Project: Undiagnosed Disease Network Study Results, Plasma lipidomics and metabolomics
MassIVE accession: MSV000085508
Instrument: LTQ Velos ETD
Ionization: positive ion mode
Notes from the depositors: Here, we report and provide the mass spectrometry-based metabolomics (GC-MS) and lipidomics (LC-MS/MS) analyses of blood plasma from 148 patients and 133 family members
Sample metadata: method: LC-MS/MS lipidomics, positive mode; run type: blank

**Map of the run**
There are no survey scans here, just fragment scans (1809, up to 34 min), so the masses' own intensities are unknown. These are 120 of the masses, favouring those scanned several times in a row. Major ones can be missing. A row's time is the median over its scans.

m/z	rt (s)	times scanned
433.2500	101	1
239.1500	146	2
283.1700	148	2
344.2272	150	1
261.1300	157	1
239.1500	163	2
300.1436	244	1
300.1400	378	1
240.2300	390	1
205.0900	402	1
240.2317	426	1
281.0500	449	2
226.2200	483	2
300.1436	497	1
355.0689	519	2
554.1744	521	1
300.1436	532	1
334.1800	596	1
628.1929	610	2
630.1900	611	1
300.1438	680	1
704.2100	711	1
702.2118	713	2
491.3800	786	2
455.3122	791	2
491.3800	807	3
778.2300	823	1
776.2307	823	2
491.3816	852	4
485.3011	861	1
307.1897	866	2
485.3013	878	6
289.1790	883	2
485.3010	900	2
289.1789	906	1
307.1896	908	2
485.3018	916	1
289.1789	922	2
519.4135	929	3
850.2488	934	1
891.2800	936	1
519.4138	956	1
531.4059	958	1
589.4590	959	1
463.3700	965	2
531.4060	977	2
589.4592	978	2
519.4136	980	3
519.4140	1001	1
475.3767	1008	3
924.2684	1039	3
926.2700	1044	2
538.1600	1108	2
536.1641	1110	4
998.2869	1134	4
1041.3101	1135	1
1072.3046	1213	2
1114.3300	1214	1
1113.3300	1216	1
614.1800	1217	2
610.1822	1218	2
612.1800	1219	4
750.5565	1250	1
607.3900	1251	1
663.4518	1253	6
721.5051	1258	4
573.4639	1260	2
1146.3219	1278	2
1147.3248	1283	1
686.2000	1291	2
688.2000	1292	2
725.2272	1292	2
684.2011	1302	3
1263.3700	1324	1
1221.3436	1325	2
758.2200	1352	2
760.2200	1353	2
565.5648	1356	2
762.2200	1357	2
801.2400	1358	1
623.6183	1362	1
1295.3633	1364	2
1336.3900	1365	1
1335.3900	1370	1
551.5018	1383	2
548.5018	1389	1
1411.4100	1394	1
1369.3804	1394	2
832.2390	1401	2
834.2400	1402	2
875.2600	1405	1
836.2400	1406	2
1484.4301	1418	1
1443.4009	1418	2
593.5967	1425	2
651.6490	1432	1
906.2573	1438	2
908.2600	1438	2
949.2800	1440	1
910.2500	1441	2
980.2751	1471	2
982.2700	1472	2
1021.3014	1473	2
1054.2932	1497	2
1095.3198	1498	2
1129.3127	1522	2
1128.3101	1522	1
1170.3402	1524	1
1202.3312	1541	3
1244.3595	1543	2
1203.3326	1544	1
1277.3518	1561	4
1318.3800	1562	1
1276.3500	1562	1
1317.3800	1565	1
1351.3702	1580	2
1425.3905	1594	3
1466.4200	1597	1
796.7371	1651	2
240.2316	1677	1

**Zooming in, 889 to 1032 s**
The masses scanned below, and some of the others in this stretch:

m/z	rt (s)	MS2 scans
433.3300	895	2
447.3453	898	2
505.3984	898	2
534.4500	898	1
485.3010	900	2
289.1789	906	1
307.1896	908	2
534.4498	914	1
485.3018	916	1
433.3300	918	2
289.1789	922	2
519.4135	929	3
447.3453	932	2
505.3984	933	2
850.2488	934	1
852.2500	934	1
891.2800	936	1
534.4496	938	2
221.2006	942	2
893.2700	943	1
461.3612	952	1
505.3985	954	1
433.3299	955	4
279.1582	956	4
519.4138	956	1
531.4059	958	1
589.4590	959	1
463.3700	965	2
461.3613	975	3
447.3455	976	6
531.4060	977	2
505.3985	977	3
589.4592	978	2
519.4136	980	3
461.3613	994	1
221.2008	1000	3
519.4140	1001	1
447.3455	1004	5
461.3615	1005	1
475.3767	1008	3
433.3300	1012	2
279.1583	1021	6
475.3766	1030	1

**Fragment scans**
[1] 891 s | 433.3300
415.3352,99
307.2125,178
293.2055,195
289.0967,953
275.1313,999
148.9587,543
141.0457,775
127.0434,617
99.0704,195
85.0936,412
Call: Best ion formula, uncertain: C27H45O4+. This scan alone may not settle the call. Some main peaks are unassigned, so the spectrum may be mixed.

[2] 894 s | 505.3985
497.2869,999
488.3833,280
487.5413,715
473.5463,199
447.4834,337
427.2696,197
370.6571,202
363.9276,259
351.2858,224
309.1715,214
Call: Best ion formula, uncertain: C30H53N2O4+. This scan alone may not settle the call. Some main peaks are unassigned, so the spectrum may be mixed.

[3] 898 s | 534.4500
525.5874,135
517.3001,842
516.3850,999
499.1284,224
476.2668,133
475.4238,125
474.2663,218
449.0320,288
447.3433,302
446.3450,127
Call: Best ion formula, uncertain: C33H60NO4+. This scan alone may not settle the call. Some main peaks are unassigned, so the spectrum may be mixed.

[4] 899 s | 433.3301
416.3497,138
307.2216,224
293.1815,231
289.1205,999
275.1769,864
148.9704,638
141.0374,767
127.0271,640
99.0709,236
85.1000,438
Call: Best ion formula, uncertain: C27H45O4+. This scan alone may not settle the call. Some main peaks are unassigned, so the spectrum may be mixed.

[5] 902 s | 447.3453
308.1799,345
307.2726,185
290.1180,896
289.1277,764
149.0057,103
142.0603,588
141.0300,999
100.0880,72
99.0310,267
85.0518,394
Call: Best ion formula, uncertain: C28H47O4+. This scan alone may not settle the call. Some main peaks are unassigned, so the spectrum may be mixed.

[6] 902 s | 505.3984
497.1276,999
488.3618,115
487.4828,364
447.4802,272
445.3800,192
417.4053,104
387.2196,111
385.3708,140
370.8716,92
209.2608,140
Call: Best ion formula, uncertain: C30H53N2O4+. This scan alone may not settle the call. Some main peaks are unassigned, so the spectrum may be mixed.

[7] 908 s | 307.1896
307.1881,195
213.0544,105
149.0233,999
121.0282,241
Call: Candidate ion formulas, none certain: C18H27O4+, score 0.90. If C18H27O4+: fragments: 149.0233 C8H5O3+, 121.0282 C7H5O2+. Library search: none.

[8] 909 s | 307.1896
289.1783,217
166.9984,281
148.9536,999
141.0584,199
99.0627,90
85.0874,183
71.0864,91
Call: Mass differences fit H2O to 289.1783. Low-mass fragments fit 71.0864 C5H11+. No formula scored well. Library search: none.

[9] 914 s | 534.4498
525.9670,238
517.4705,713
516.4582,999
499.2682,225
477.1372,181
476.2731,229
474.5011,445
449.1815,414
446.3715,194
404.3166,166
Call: Best ion formula, uncertain: C33H60NO4+. This scan alone may not settle the call. Some main peaks are unassigned, so the spectrum may be mixed.

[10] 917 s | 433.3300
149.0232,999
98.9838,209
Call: Best ion formula, uncertain: C27H45O4+. Estimated probability 0.87.
Peaks: m/z 149.0232 C8H5O3+

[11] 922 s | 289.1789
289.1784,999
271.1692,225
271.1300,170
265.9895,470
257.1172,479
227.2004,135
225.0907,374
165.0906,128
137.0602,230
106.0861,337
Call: Mass differences fit H2O to 271.1692. No formula scored well. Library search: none.

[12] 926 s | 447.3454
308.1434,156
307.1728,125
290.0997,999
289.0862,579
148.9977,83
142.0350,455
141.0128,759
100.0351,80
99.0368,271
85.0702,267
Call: Best ion formula, uncertain: C28H47O4+. This scan alone may not settle the call. Some main peaks are unassigned, so the spectrum may be mixed.

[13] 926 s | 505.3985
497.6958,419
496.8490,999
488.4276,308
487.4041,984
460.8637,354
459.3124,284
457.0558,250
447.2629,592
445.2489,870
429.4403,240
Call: Best ion formula, uncertain: C30H53N2O4+. This scan alone may not settle the call. Some main peaks are unassigned, so the spectrum may be mixed.

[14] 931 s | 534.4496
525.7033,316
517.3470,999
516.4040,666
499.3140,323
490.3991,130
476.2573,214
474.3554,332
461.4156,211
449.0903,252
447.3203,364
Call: Best ion formula, uncertain: C33H60NO4+. This scan alone may not settle the call. Some main peaks are unassigned, so the spectrum may be mixed.

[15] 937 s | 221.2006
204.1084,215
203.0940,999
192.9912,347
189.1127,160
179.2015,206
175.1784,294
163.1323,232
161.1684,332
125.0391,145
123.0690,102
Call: No formula scored well. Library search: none.

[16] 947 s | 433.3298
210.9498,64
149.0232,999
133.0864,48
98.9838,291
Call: Best ion formula, uncertain: C27H45O4+. Estimated probability 0.58.
Peaks: m/z 149.0232 C8H5O3+
Candidates for C27H44O4 [M+H]+, with the chance of each: 2-O-decyl 1-O-nonyl benzene-1,2-dicarboxylate, CCCCCCCCCCOC(=O)c1ccccc1C(=O)OCCCCCCCCC 0.16 | not listed 0.84

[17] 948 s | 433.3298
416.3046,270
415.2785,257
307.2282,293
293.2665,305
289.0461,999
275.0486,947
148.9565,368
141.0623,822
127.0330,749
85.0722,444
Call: Best ion formula, uncertain: C27H45O4+. This scan alone may not settle the call. Some main peaks are unassigned, so the spectrum may be mixed.

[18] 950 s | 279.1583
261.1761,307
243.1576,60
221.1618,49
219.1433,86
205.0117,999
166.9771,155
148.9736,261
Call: The ion is C16H23O4+. This scan alone may not settle the call. Some main peaks are unassigned, so the spectrum may be mixed.

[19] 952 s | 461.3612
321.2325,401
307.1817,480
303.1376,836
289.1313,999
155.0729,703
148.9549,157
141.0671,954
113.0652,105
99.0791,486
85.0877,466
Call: Best ion formula, uncertain: C29H49O4+. This scan alone may not settle the call. Some main peaks are unassigned, so the spectrum may be mixed.

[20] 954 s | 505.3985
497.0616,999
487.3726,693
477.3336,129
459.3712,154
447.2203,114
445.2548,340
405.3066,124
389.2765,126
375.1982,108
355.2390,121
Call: Best ion formula, uncertain: C30H53N2O4+. This scan alone may not settle the call. Some main peaks are unassigned, so the spectrum may be mixed.

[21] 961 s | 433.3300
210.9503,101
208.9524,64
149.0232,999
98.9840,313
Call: Best ion formula, uncertain: C27H45O4+. Estimated probability 0.58.
Peaks: m/z 149.0232 C8H5O3+
Candidates for C27H44O4 [M+H]+, with the chance of each: 2-O-decyl 1-O-nonyl benzene-1,2-dicarboxylate, CCCCCCCCCCOC(=O)c1ccccc1C(=O)OCCCCCCCCC 0.16 | not listed 0.84

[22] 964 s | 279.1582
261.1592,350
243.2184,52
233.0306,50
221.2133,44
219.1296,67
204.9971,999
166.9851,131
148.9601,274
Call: The ion is C16H23O4+. This scan alone may not settle the call. Some main peaks are unassigned, so the spectrum may be mixed.

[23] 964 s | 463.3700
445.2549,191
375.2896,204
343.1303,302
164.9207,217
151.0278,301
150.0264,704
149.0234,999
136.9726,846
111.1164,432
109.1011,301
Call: Best ion formula, uncertain: C29H49O4+. What was isolated is the M+2 isotope of that ion.

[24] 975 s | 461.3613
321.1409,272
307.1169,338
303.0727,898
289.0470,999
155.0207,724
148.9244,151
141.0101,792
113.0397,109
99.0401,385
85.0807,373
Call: Best ion formula, uncertain: C29H49O4+. This scan alone may not settle the call. Some main peaks are unassigned, so the spectrum may be mixed.

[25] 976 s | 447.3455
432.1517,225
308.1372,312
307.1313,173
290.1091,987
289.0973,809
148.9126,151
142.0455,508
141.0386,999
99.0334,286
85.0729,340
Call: Best ion formula, uncertain: C28H47O4+. This scan alone may not settle the call. Some main peaks are unassigned, so the spectrum may be mixed.

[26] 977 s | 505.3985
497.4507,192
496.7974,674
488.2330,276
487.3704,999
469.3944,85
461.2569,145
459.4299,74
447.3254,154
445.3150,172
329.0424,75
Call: Best ion formula, uncertain: C30H53N2O4+. This scan alone may not settle the call.

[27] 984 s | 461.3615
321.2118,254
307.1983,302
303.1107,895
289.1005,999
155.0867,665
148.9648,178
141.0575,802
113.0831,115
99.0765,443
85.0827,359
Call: Best ion formula, uncertain: C29H49O4+. This scan alone may not settle the call. Some main peaks are unassigned, so the spectrum may be mixed.

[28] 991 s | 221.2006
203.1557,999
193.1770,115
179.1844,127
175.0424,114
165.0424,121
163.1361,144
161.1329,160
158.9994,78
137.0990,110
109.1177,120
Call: Low-mass fragments fit 161.1329 C12H17+. No formula scored well. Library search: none.

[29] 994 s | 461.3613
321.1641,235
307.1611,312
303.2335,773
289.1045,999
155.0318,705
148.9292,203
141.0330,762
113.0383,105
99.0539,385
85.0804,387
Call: The ion is C29H49O4+. This scan alone may not settle the call. Some main peaks are unassigned, so the spectrum may be mixed.

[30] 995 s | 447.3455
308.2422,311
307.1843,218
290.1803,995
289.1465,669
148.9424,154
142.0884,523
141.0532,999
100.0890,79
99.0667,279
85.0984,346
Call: Best ion formula, uncertain: C28H47O4+. This scan alone may not settle the call. Some main peaks are unassigned, so the spectrum may be mixed.

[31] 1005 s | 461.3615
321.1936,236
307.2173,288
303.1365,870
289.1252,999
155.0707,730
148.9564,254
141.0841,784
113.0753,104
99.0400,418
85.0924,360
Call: Best ion formula, uncertain: C29H49O4+. This scan alone may not settle the call. Some main peaks are unassigned, so the spectrum may be mixed.

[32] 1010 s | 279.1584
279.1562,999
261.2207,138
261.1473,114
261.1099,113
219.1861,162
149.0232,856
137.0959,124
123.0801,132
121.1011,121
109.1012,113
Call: Likely formula C16H22O4 ([M+H]+, ion C16H23O4+). Estimated probability 1.00.
Peaks: m/z 109.1012 C8H13+ | m/z 121.1011 C9H13+ | m/z 123.0801 C8H11O+ | m/z 137.0959 C9H13O+ | m/z 149.0232 C8H5O3+ | m/z 261.1473 C16H21O3+ (loss of H2O) | m/z 279.1562 C16H23O4+ (precursor)
Candidates for C16H22O4 [M+H]+, with the chance of each: Octyl hydrogen phthalate, CCCCCCCCOC(=O)c1ccccc1C(=O)O 0.16 | Dibutyl phthalate, CCCCOC(=O)c1ccccc1C(=O)OCCCC 0.14 | MEHP, CCCCC(CC)COC(=O)c1ccccc1C(=O)O 0.07 | not listed 0.63

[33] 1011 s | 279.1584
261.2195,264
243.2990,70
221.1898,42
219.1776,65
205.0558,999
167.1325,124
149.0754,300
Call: The ion is C16H23O4+. This scan alone may not settle the call. Some main peaks are unassigned, so the spectrum may be mixed.

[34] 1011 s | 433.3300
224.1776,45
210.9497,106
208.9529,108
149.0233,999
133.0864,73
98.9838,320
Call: Best ion formula, uncertain: C27H45O4+. Estimated probability 0.58.
Peaks: m/z 149.0233 C8H5O3+
Candidates for C27H44O4 [M+H]+, with the chance of each: 2-O-decyl 1-O-nonyl benzene-1,2-dicarboxylate, CCCCCCCCCCOC(=O)c1ccccc1C(=O)OCCCCCCCCC 0.16 | not listed 0.84

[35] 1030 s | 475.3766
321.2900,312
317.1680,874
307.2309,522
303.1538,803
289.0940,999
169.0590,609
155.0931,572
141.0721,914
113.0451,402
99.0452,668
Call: Low-mass fragments fit 99.0452 C5H7O2+. No formula scored well. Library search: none.

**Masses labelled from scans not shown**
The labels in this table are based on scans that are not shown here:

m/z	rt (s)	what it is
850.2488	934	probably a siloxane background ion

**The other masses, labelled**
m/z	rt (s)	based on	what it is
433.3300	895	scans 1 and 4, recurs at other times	tentatively C27H45O4+ (the spectrum may be mixed) (perhaps background, or a peak's tail)
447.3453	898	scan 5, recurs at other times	tentatively C28H47O4+ (the spectrum may be mixed) (perhaps background, or a peak's tail)
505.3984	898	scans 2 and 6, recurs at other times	tentatively C30H53N2O4+ (the spectrum may be mixed) (perhaps background, or a peak's tail)
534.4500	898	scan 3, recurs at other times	tentatively C33H60NO4+ (the spectrum may be mixed) (perhaps background, or a peak's tail)
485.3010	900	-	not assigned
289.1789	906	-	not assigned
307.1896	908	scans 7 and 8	not assigned
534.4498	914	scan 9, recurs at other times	tentatively C33H60NO4+ (the spectrum may be mixed) (perhaps background, or a peak's tail)
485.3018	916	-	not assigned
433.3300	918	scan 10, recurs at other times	tentatively C27H45O4+ (perhaps background, or a peak's tail)
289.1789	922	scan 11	not assigned
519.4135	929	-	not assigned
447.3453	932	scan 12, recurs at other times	tentatively C28H47O4+ (the spectrum may be mixed) (perhaps background, or a peak's tail)
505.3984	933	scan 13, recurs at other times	tentatively C30H53N2O4+ (the spectrum may be mixed) (perhaps background, or a peak's tail)
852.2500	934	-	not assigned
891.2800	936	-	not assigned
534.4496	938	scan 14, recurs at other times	tentatively C33H60NO4+ (the spectrum may be mixed) (perhaps background, or a peak's tail)
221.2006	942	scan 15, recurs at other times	not assigned (perhaps background, or a peak's tail)
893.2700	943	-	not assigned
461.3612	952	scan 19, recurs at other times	tentatively C29H49O4+ (the spectrum may be mixed) (perhaps background, or a peak's tail)
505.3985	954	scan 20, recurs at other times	tentatively C30H53N2O4+ (the spectrum may be mixed) (perhaps background, or a peak's tail)
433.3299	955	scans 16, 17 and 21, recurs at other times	tentatively C27H45O4+ (perhaps background, or a peak's tail)
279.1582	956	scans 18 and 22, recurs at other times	probably C16H23O4+ (the spectrum may be mixed) (perhaps background, or a peak's tail)
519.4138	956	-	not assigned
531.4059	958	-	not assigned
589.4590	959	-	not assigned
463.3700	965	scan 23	perhaps an isotope peak of C29H49O4+
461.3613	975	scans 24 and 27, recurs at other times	tentatively C29H49O4+ (the spectrum may be mixed) (perhaps background, or a peak's tail)
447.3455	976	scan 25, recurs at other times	tentatively C28H47O4+ (the spectrum may be mixed) (perhaps background, or a peak's tail)
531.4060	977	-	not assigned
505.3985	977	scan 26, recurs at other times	tentatively C30H53N2O4+ (perhaps background, or a peak's tail)
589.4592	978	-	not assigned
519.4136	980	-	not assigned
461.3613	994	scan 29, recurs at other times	probably C29H49O4+ (the spectrum may be mixed) (perhaps background, or a peak's tail)
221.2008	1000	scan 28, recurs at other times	not assigned (perhaps background, or a peak's tail)
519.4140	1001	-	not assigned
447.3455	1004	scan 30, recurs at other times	tentatively C28H47O4+ (the spectrum may be mixed) (perhaps background, or a peak's tail)
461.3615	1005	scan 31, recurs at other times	tentatively C29H49O4+ (the spectrum may be mixed) (perhaps background, or a peak's tail)
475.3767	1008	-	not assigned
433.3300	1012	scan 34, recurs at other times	tentatively C27H45O4+ (perhaps background, or a peak's tail)
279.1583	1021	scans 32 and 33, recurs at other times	probably C16H22O4 [M+H]+ (perhaps background, or a peak's tail)
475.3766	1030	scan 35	not assigned